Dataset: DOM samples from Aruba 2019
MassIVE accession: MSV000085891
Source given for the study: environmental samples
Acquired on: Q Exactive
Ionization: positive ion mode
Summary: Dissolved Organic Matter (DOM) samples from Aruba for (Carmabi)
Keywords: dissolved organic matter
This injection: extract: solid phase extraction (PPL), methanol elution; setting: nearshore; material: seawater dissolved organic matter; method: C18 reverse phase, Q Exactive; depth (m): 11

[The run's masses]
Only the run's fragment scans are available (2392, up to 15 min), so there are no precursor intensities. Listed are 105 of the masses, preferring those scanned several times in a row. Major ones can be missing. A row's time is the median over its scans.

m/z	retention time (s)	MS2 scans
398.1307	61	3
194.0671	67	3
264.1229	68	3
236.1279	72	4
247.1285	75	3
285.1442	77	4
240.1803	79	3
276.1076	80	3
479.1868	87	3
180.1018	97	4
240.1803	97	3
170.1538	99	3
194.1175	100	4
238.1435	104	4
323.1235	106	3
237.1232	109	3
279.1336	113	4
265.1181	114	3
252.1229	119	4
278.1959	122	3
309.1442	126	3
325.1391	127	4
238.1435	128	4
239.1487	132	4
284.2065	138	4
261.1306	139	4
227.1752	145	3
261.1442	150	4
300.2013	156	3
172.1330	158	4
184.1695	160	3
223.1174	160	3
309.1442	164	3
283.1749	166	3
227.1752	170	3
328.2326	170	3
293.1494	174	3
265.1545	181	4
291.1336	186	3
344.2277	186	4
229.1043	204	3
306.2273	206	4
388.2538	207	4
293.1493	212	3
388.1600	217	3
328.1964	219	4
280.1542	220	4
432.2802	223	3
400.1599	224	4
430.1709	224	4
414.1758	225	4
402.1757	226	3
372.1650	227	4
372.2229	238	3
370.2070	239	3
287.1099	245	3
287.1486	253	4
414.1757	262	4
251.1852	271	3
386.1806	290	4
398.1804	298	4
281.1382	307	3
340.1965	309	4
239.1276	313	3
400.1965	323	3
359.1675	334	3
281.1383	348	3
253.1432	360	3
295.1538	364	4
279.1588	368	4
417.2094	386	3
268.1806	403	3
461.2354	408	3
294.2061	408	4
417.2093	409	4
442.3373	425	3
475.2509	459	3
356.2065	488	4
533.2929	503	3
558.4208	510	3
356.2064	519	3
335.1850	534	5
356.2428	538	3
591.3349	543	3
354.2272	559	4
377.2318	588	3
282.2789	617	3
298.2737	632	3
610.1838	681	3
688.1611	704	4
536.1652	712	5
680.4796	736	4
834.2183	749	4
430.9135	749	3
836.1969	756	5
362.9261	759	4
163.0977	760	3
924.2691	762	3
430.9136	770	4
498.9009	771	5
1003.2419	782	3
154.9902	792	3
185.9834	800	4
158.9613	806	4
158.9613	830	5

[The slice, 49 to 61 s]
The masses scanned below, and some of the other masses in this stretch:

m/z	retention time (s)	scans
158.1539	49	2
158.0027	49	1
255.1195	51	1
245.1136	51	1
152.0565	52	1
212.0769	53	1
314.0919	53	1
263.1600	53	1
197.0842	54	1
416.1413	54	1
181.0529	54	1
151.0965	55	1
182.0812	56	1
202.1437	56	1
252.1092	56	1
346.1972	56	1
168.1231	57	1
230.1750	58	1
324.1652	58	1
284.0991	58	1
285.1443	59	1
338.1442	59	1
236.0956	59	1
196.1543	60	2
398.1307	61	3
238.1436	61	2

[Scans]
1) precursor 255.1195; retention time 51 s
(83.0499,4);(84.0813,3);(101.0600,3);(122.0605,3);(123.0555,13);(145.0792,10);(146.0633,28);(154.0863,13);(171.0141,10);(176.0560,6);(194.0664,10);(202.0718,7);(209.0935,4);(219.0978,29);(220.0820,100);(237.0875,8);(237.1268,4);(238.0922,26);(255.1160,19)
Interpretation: Mass differences fit H2O + NH3 to 220.0820, 2 H2O to 219.0978. Formula candidates: C9H23N2O2S2+ 0.35.

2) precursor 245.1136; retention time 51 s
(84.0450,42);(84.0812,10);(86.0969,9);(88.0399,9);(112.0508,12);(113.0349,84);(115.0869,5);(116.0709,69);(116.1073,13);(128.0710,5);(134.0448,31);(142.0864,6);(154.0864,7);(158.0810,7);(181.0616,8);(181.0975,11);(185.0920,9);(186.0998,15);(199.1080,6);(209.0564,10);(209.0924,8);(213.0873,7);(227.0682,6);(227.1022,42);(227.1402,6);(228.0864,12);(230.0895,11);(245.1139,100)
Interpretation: Ion C10H17N2O5+, likely [M+H]+ of C10H16N2O5; structure open. Estimated probability 0.96.
Peaks:
- 84.0450: C4H6NO+ (C6H11NO4 lost)
- 84.0812: C5H10N+ (C5H7NO5 lost)
- 86.0969: C5H12N+ (C5H5NO5 lost)
- 88.0399: C3H6NO2+ (C7H11NO3 lost)
- 113.0349: C4H5N2O2+ (C6H12O3 lost)
- 115.0869: C5H11N2O+ (C5H6O4 lost)
- 116.0709: C5H10NO2+ (C5H7NO3 lost)
- 116.1073: C6H14NO+ (C4H3NO4 lost)
- 128.0710: C6H10NO2+ (C4H7NO3 lost)
- 134.0448: C4H8NO4+ (C6H9NO lost)
- 142.0864: C7H12NO2+ (C3H5NO3 lost)
- 154.0864: C8H12NO2+ (C2H5NO3 lost)
- 158.0810: C7H12NO3+ (C3H5NO2 lost)
- 181.0616: C8H9N2O3+
- 181.0975: C9H13N2O2+ (CH2O2 + H2O lost)
- 185.0920: C8H13N2O3+ (C2H4O2 lost)
- 199.1080: C9H15N2O3+ (CH2O2 lost)
- 209.0924: C10H13N2O3+ (2 H2O lost)
- 213.0873: C9H13N2O4+ (CH4O lost)
- 227.1022: C10H15N2O4+ (H2O lost)
- 228.0864: C10H14NO5+ (NH3 lost)
- 230.0895: C9H14N2O5+•
- 245.1139: C10H17N2O5+ precursor

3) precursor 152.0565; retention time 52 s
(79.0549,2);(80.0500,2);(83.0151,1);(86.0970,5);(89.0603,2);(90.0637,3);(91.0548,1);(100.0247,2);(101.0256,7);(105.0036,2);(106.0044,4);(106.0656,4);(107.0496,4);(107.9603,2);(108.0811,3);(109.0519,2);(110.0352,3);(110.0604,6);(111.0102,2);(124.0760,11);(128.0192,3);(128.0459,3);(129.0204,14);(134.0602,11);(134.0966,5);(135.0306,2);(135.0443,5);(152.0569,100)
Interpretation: Best ion formula, uncertain: C5H6N5O+. A better scan would help confirm this.

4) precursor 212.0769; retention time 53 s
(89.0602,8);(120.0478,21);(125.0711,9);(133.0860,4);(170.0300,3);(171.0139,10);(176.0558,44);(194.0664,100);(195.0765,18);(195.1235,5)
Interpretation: Best ion formula, uncertain: C6H14NO7+. Another ion of the same compound would help confirm this. Estimated probability 0.86.
Peaks:
- 89.0602: C4H9O2+ (C2H5NO5 lost)
- 176.0558: C6H10NO5+ (2 H2O lost)
- 194.0664: C6H12NO6+ (H2O lost)

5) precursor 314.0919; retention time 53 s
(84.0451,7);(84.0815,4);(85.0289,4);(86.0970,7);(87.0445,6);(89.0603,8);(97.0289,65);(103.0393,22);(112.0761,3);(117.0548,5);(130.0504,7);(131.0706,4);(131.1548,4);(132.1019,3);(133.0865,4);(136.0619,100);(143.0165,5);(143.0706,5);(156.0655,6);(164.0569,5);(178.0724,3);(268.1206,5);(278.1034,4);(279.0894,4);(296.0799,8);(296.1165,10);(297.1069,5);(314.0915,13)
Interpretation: [M+H]+ of C11H15N5O4S; a weak lead is 5'-Deoxy-5'-(methylsulfinyl)adenosine, C[S+]([O-])CC1OC(n2cnc3c(N)ncnc32)C(O)C1O or something close to it. Estimated probability 0.58.
Peaks:
- 84.0451: C4H6NO+
- 85.0289: C4H5O2+
- 86.0970: C5H12N+
- 87.0445: C4H7O2+
- 89.0603: C4H9O2+
- 97.0289: C5H5O2+
- 103.0393: C4H7O3+
- 117.0548: C5H9O3+ (C6H7N5OS lost)
- 130.0504: C5H8NO3+ (C6H8N4OS lost)
- 131.0706: C6H11O3+ (C5H5N5OS lost)
- 133.0865: C6H13O3+ (C5H3N5OS lost)
- 136.0619: C5H6N5+ (C6H10O4S lost)
- 143.0165: C6H7O2S+ (C5H9N5O2 lost)
- 143.0706: C7H11O3+ (C4H5N5OS lost)
- 156.0655: C7H10NO3+ (C4H6N4OS lost)
- 164.0569: C6H6N5O+ (C5H10O3S lost)
- 314.0915: C11H16N5O4S+ precursor
Structure candidates for C11H15N5O4S [M+H]+, most likely first:
- 5'-Deoxy-5'-(methylsulfinyl)adenosine, C[S+]([O-])CC1OC(n2cnc3c(N)ncnc32)C(O)C1O (18%)
- Nc1ncnc2c1ncn2C1OC(COCS)C(O)C1O (5%)
- not listed (77%)

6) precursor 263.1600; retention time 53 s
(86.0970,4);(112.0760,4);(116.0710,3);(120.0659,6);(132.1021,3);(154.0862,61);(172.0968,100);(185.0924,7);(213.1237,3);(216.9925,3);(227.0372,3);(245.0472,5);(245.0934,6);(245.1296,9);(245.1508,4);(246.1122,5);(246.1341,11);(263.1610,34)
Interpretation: Ion C11H23N2O5+, likely [M+H]+ of C11H22N2O5; structure open. Estimated probability 0.83.
Peaks:
- 112.0760: C6H10NO+ (C5H13NO4 lost)
- 120.0659: C4H10NO3+ (C7H13NO2 lost)
- 154.0862: C8H12NO2+
- 172.0968: C8H14NO3+ (C3H9NO2 lost)
- 185.0924: C8H13N2O3+
- 245.1508: C11H21N2O4+ (H2O lost)
- 246.1341: C11H20NO5+ (NH3 lost)
- 263.1610: C11H23N2O5+ precursor

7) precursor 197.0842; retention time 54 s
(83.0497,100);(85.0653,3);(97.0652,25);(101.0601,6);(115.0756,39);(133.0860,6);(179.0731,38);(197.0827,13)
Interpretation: Mass differences fit H2O to 179.0731. Formula candidates: C7H17O4S+ 0.75. The first would be C7H16O4S as [M+H]+. Assuming C7H17O4S+: fragment formulas: 179.0731 C7H15O3S+, 133.0860 C6H13O3+, 115.0756 C6H11O2+, 101.0601 C5H9O2+, 97.0652 C6H9O+, 83.0497 C5H7O+.

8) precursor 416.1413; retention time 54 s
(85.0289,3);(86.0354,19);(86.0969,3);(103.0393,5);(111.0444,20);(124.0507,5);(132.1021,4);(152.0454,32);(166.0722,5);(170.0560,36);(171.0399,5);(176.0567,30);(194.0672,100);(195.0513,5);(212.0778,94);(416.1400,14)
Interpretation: Fragments with one fitting formula: 171.0399 C6H7N2O4+, 170.0560 C6H8N3O3+, 152.0454 C6H6N3O2+, 124.0507 C5H6N3O+, 111.0444 C6H7O2+. Formula candidates: C15H22N5O9+ 0.19.

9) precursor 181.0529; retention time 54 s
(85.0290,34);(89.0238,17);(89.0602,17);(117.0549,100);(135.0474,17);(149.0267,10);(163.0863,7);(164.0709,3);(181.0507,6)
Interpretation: Ion C6H13O4S+, likely [M+H]+ of C6H12O4S; structure open. Estimated probability 0.90.
Peaks:
- 85.0290: C4H5O2+
- 89.0238: C3H5O3+ (C3H8OS lost)
- 89.0602: C4H9O2+ (C2H4O2S lost)
- 117.0549: C5H9O3+ (CH4OS lost)
- 135.0474: C5H11O2S+ (CH2O2 lost)
- 149.0267: C5H9O3S+ (CH4O lost)

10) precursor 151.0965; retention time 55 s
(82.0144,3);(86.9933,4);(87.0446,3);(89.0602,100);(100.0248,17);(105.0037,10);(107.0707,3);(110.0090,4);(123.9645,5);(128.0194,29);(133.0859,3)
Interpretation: [M+H]+ of C6H14O4, probably Triethylene glycol, OCCOCCOCCO. Estimated probability 0.80. Class: Organooxygen compounds.
Peaks:
- 89.0602: C4H9O2+ (piece *CCOCCO)
Structure candidates for C6H14O4 [M+H]+, most likely first:
- Triethylene glycol, OCCOCCOCCO (80%)
- not listed (20%)

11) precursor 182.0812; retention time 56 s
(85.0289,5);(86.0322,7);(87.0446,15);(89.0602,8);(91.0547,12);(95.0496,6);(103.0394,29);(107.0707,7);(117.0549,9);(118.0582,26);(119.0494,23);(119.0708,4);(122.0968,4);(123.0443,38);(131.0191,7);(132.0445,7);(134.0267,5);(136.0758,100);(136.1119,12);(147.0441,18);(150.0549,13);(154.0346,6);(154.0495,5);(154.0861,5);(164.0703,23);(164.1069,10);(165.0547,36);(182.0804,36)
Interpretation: [M+H]+ of C9H11NO3, probably Tyrosine, NC(Cc1ccc(O)cc1)C(=O)O. Estimated probability 0.77.
Peaks:
- 85.0289: C4H5O2+ (C5H7NO lost)
- 87.0446: C4H7O2+ (C5H5NO lost)
- 89.0602: C4H9O2+ (C5H3NO lost)
- 91.0547: C7H7+ benzyl/tropylium
- 95.0496: C6H7O+ (piece *c1ccc(O)cc1)
- 103.0394: C4H7O3+ (C5H5N lost)
- 117.0549: C5H9O3+ (C4H3N lost)
- 119.0494: C8H7O+ (CH5NO2 lost)
- 123.0443: C7H7O2+ (C2H5NO lost)
- 132.0445: C8H6NO+
- 136.0758: C8H10NO+ tyrosine immonium
- 147.0441: C9H7O2+ (H2O + NH3 lost)
- 150.0549: C8H8NO2+ (CH4O lost)
- 154.0495: C7H8NO3+ (C2H4 lost)
- 154.0861: C8H12NO2+ (CO lost)
- 164.0703: C9H10NO2+ (H2O lost)
- 165.0547: C9H9O3+ (NH3 lost)
- 182.0804: C9H12NO3+ precursor
Structure candidates for C9H11NO3 [M+H]+, most likely first:
- Tyrosine, NC(Cc1ccc(O)cc1)C(=O)O (77%)
- not listed (23%)

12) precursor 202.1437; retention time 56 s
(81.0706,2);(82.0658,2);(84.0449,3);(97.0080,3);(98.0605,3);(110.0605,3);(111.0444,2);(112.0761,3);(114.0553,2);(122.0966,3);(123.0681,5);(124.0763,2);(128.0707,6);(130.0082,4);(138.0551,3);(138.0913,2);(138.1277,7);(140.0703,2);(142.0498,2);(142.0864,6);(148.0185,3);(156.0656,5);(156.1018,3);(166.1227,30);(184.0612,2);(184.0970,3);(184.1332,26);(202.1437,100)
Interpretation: Ion C10H20NO3+, likely [M+H]+ of C10H19NO3; structure open. Estimated probability 0.88.
Peaks:
- 81.0706: C6H9+ (C4H11NO3 lost)
- 82.0658: C5H8N+ (C5H12O3 lost)
- 84.0449: C4H6NO+ (C6H14O2 lost)
- 98.0605: C5H8NO+ (C5H12O2 lost)
- 110.0605: C6H8NO+
- 111.0444: C6H7O2+
- 112.0761: C6H10NO+ (C4H10O2 lost)
- 114.0553: C5H8NO2+ (C5H12O lost)
- 122.0966: C8H12N+
- 123.0681: C7H9NO+•
- 124.0763: C7H10NO+
- 128.0707: C6H10NO2+ (C4H10O lost)
- 138.0913: C8H12NO+
- 138.1277: C9H16N+ (CH2O2 + H2O lost)
- 140.0703: C7H10NO2+
- 142.0864: C7H12NO2+ (C3H8O lost)
- 156.1018: C8H14NO2+ (C2H6O lost)
- 166.1227: C10H16NO+ (2 H2O lost)
- 184.1332: C10H18NO2+ (H2O lost)
- 202.1437: C10H20NO3+ precursor

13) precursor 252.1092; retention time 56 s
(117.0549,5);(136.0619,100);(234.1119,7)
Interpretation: [M+H]+ of C10H13N5O3; best candidate, uncertain: Deoxyadenosine, Nc1ncnc2c1ncn2C1CC(O)C(CO)O1. Estimated probability 0.55.
Peaks:
- 117.0549: C5H9O3+ (C5H5N5 lost)
- 136.0619: C5H6N5+ (C5H8O3 lost)
Structure candidates for C10H13N5O3 [M+H]+, most likely first:
- Deoxyadenosine, Nc1ncnc2c1ncn2C1CC(O)C(CO)O1 (55%)
- 5'-deoxyadenosine, CC1OC(n2cnc3c(N)ncnc32)C(O)C1O (5%)
- not listed (40%)

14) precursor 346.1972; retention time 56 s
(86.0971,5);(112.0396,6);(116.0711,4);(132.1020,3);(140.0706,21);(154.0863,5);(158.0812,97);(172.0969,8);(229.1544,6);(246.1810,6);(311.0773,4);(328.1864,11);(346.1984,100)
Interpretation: Ion C15H28N3O6+, likely [M+H]+ of C15H27N3O6; structure open. Estimated probability 0.97. Class: Carboxylic acids and derivatives.
Peaks:
- 86.0971: C5H12N+
- 112.0396: C5H6NO2+
- 140.0706: C7H10NO2+
- 154.0863: C8H12NO2+ (C7H16N2O4 lost)
- 158.0812: C7H12NO3+ (C8H16N2O3 lost)
- 172.0969: C8H14NO3+ (C7H14N2O3 lost)
- 229.1544: C11H21N2O3+ (C4H7NO3 lost)
- 246.1810: C11H24N3O3+ (C4H4O3 lost)
- 328.1864: C15H26N3O5+ (H2O lost)
- 346.1984: C15H28N3O6+ precursor
Structure candidates for C15H27N3O6 [M+H]+, most likely first:
- O=C(O)CCC(=O)NCCCCNCCCNC(=O)CCC(=O)O (in silico) (22%)
- not listed (78%)

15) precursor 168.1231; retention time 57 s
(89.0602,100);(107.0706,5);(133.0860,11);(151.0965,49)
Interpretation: Elutes with scan 10, and the two masses fit one molecule, C6H14O4, as [M+H]+ there and [M+NH4]+ here. [M+NH4]+ of C6H14O4, probably Triethylene glycol, OCCOCCOCCO. Estimated probability 0.81. Class: Organooxygen compounds.
Peaks:
- 89.0602: C4H9O2+ (piece *CCOCCO)
- 107.0706: C4H11O3+ (piece *OCCOCCO)
- 133.0860: C6H13O3+ (H2O + NH3 lost)
- 151.0965: C6H15O4+ (NH3 lost)
Structure candidates for C6H14O4 [M+NH4]+, most likely first:
- Triethylene glycol, OCCOCCOCCO (81%)
- not listed (19%)

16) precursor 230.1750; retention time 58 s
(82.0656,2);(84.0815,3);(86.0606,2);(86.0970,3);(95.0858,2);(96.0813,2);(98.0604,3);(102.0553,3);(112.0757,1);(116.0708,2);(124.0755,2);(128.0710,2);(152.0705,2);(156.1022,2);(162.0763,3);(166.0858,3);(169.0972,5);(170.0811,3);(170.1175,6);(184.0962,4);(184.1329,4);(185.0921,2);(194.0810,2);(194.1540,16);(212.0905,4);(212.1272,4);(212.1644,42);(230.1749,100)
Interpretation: Ion C12H24NO3+, likely [M+H]+ of C12H23NO3; structure open. Estimated probability 0.90.
Peaks:
- 82.0656: C5H8N+ (C7H16O3 lost)
- 84.0815: C5H10N+ (C7H14O3 lost)
- 86.0606: C4H8NO+ (C8H16O2 lost)
- 86.0970: C5H12N+ (C7H12O3 lost)
- 95.0858: C7H11+ (C5H13NO3 lost)
- 96.0813: C6H10N+ (C6H14O3 lost)
- 98.0604: C5H8NO+ (C7H16O2 lost)
- 102.0553: C4H8NO2+ (C8H16O lost)
- 116.0708: C5H10NO2+ (C7H14O lost)
- 128.0710: C6H10NO2+ (C6H14O lost)
- 156.1022: C8H14NO2+ (C4H10O lost)
- 170.1175: C9H16NO2+ (C3H8O lost)
- 184.1329: C10H18NO2+ (C2H6O lost)
- 194.1540: C12H20NO+ (2 H2O lost)
- 212.1644: C12H22NO2+ (H2O lost)
- 230.1749: C12H24NO3+ precursor

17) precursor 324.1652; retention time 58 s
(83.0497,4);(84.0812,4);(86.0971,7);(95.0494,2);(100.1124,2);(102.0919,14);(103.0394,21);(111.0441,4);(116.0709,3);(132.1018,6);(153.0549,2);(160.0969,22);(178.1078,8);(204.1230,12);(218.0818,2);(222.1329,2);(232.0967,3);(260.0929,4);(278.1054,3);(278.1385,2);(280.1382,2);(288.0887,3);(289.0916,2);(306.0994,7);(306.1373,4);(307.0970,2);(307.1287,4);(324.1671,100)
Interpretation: Best ion formula, uncertain: C13H26NO8+. Estimated probability 0.52.
Peaks:
- 83.0497: C5H7O+
- 84.0812: C5H10N+
- 86.0971: C5H12N+
- 95.0494: C6H7O+
- 100.1124: C6H14N+
- 102.0919: C5H12NO+
- 103.0394: C4H7O3+
- 111.0441: C6H7O2+
- 116.0709: C5H10NO2+
- 132.1018: C6H14NO2+ (C7H12O6 lost)
- 153.0549: C8H9O3+
- 160.0969: C7H14NO3+ (C6H12O5 lost)
- 178.1078: C7H16NO4+ (C6H10O4 lost)
- 204.1230: C9H18NO4+ (C4H8O4 lost)
- 222.1329: C9H20NO5+ (C4H6O3 lost)
- 324.1671: C13H26NO8+ precursor

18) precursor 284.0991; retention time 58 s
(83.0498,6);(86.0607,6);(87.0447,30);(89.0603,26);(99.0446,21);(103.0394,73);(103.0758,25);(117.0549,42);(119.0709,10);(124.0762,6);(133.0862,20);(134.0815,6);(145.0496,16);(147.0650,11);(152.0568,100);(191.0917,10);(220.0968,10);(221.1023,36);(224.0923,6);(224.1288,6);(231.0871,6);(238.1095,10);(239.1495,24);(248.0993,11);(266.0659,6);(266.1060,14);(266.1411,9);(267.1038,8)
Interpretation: Mass differences fit C5H8O4 to 152.0568. Fragments with one fitting formula: 145.0496 C6H9O4+, 134.0815 C5H12NO3+, 133.0862 C6H13O3+, 119.0709 C5H11O3+, 117.0549 C5H9O3+, 103.0758 C5H11O2+, 103.0394 C4H7O3+, 89.0603 C4H9O2+, 87.0447 C4H7O2+. Possible markers: 133.0862 (polyethylene glycol unit), 89.0603 (polyethylene glycol unit).

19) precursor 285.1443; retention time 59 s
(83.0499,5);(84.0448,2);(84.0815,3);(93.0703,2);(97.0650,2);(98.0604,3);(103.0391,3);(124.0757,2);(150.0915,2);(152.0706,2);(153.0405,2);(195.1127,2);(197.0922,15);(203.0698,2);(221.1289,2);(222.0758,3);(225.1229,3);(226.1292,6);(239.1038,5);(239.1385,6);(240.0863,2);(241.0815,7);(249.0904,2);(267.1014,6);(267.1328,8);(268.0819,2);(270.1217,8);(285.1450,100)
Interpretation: [M+H]+ of C13H20N2O5; a weak lead is Palythene, CC=CNC1=C(OC)C(=NCC(=O)O)CC(O)(CO)C1 or something close to it. Estimated probability 0.52. Class: Carboxylic acids and derivatives.
Peaks:
- 83.0499: C5H7O+
- 84.0448: C4H6NO+
- 84.0815: C5H10N+
- 93.0703: C7H9+ (C6H12N2O5 lost)
- 97.0650: C6H9O+ (C7H12N2O4 lost)
- 98.0604: C5H8NO+ (C8H13NO4 lost)
- 103.0391: C4H7O3+ (C9H14N2O2 lost)
- 124.0757: C7H10NO+ (C6H11NO4 lost)
- 150.0915: C9H12NO+ (C4H9NO4 lost)
- 152.0706: C8H10NO2+ (C5H11NO3 lost)
- 195.1127: C10H15N2O2+ (C3H6O3 lost)
- 197.0922: C9H13N2O3+ (C4H8O2 lost)
- 203.0698: C12H11O3+
- 221.1289: C12H17N2O2+ (CH2O2 + H2O lost)
- 222.0758: C11H12NO4+
- 225.1229: C11H17N2O3+ (C2H4O2 lost)
- 239.1038: C11H15N2O4+ (C2H6O lost)
- 239.1385: C12H19N2O3+ (CH2O2 lost)
- 240.0863: C11H14NO5+ (C2H7N lost)
- 241.0815: C10H13N2O5+ (C3H8 lost)
- 270.1217: C12H18N2O5+•
- 285.1450: C13H21N2O5+ precursor
Structure candidates for C13H20N2O5 [M+H]+, most likely first:
- Palythene, CC=CNC1=C(OC)C(=NCC(=O)O)CC(O)(CO)C1 (15%)
- not listed (85%)

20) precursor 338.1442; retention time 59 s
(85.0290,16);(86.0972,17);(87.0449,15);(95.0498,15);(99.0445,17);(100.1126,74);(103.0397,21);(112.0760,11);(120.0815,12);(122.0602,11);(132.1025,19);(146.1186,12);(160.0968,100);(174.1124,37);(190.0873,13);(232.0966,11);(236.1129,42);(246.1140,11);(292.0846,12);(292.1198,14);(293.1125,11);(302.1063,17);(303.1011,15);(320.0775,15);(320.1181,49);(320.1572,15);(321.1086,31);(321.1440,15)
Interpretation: Fragments with one fitting formula: 174.1124 C8H16NO3+, 160.0968 C7H14NO3+, 132.1025 C6H14NO2+, 122.0602 C7H8NO+, 112.0760 C6H10NO+, 100.1126 C6H14N+, 99.0445 C5H7O2+, 95.0498 C6H7O+, 85.0290 C4H5O2+.

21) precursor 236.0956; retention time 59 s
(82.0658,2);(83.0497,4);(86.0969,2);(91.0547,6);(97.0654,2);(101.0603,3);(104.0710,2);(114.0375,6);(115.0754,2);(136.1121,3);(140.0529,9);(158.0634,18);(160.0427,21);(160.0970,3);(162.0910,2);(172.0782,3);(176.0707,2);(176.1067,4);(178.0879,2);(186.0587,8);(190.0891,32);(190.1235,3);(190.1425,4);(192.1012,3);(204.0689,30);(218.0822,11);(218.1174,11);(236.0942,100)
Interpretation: Mass differences fit CH4O to 204.0689. Fragments with one fitting formula: 160.0970 C7H14NO3+, 115.0754 C6H11O2+, 104.0710 C4H10NO2+, 101.0603 C5H9O2+, 97.0654 C6H9O+, 91.0547 C7H7+, 86.0969 C5H12N+, 83.0497 C5H7O+. Possible markers: 91.0547 (benzyl or tropylium).

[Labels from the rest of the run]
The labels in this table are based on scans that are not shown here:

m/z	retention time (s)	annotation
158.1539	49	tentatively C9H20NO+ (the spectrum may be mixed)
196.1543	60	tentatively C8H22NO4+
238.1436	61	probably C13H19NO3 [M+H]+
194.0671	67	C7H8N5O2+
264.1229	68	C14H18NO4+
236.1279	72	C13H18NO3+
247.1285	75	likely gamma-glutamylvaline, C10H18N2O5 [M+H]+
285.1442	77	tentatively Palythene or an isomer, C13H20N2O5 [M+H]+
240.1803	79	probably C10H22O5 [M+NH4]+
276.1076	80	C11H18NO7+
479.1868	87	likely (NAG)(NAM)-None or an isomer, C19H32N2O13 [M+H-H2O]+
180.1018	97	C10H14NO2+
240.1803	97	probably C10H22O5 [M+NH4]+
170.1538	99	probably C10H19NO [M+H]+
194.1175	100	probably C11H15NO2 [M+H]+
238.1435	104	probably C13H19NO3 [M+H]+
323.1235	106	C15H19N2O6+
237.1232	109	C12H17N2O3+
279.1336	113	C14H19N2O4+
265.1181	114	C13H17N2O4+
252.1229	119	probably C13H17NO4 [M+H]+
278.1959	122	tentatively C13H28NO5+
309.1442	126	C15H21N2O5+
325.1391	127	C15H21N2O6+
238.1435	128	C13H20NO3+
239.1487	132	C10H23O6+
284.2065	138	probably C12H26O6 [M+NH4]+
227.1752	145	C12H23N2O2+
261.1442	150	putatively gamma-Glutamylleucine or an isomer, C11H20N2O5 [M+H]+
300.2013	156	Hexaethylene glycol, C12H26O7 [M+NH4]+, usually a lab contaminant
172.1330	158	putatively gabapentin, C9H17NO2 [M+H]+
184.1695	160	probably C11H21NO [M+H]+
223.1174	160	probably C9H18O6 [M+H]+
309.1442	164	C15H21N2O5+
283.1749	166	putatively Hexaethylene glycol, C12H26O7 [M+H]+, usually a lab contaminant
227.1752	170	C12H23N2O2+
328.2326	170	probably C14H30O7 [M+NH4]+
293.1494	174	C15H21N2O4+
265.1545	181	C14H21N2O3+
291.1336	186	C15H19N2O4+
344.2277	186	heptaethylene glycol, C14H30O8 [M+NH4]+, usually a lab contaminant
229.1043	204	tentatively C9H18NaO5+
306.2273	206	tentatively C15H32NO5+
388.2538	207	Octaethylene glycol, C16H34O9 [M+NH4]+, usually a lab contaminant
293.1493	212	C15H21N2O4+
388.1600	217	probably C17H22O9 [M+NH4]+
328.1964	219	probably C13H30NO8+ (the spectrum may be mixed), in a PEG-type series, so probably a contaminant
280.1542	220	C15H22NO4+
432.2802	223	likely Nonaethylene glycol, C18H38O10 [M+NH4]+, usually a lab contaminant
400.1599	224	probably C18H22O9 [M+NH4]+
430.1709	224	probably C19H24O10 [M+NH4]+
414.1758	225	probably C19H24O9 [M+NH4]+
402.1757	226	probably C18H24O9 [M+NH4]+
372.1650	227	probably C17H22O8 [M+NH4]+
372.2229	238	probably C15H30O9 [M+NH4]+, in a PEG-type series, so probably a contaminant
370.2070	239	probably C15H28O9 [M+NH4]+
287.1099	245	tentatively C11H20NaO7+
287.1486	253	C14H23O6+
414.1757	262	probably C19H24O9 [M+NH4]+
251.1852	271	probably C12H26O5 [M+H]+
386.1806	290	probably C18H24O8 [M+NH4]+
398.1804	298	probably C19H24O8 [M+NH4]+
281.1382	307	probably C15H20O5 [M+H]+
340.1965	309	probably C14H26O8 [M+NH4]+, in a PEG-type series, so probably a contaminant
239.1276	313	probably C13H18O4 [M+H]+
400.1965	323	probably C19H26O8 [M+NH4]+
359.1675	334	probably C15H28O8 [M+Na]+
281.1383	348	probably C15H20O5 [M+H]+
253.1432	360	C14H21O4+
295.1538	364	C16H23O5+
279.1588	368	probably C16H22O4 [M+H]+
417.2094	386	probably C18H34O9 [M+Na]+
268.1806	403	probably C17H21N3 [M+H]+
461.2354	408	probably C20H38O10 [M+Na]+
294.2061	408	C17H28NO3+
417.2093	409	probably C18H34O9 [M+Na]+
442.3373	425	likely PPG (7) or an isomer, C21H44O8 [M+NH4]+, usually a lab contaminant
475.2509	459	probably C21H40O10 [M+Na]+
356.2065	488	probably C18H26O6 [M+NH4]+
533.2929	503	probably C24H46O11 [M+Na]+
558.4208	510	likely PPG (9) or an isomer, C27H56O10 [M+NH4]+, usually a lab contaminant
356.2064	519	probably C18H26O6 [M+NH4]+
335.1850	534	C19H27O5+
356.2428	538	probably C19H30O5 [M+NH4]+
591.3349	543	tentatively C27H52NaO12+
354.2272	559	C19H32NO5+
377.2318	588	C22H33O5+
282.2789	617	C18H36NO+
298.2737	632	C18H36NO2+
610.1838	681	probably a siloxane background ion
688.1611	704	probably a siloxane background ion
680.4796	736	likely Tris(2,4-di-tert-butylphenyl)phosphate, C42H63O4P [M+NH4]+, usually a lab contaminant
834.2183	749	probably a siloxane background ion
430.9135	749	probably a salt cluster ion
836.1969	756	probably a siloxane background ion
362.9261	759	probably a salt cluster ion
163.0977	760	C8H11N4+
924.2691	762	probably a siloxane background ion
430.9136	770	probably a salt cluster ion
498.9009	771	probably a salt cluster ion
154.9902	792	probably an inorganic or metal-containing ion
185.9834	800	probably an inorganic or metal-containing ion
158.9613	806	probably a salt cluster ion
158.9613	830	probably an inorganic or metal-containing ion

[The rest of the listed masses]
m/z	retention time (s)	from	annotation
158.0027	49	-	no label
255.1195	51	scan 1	no label
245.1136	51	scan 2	probably C10H16N2O5 [M+H]+
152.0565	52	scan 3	tentatively C5H6N5O+
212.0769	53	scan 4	tentatively C6H14NO7+
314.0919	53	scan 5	tentatively 5'-Deoxy-5'-(methylsulfinyl)adenosine or an isomer, C11H15N5O4S [M+H]+
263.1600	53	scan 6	probably C11H22N2O5 [M+H]+
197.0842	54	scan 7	no label
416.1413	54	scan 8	no label
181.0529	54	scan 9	probably C6H12O4S [M+H]+
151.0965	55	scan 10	likely Triethylene glycol, C6H14O4 [M+H]+, usually a lab contaminant
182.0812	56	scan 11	likely Tyrosine, C9H11NO3 [M+H]+
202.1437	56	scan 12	probably C10H19NO3 [M+H]+
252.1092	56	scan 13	tentatively Deoxyadenosine, C10H13N5O3 [M+H]+
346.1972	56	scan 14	probably C15H27N3O6 [M+H]+
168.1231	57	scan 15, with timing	probably [M+NH4]+ of the molecule that gives 151.0965 (likely Triethylene glycol), usually a lab contaminant
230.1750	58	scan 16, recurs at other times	probably C12H23NO3 [M+H]+ (perhaps background, or a peak's tail)
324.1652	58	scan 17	tentatively C13H26NO8+
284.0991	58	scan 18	no label
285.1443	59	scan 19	tentatively Palythene or an isomer, C13H20N2O5 [M+H]+
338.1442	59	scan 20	no label
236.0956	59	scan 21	no label
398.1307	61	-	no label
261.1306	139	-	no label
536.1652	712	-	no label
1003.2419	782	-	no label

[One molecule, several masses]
- At 55 s, 2 masses probably come from one molecule, likely Triethylene glycol (C6H14O4), usually a lab contaminant: 151.0965 [M+H]+ and 168.1231 [M+NH4]+.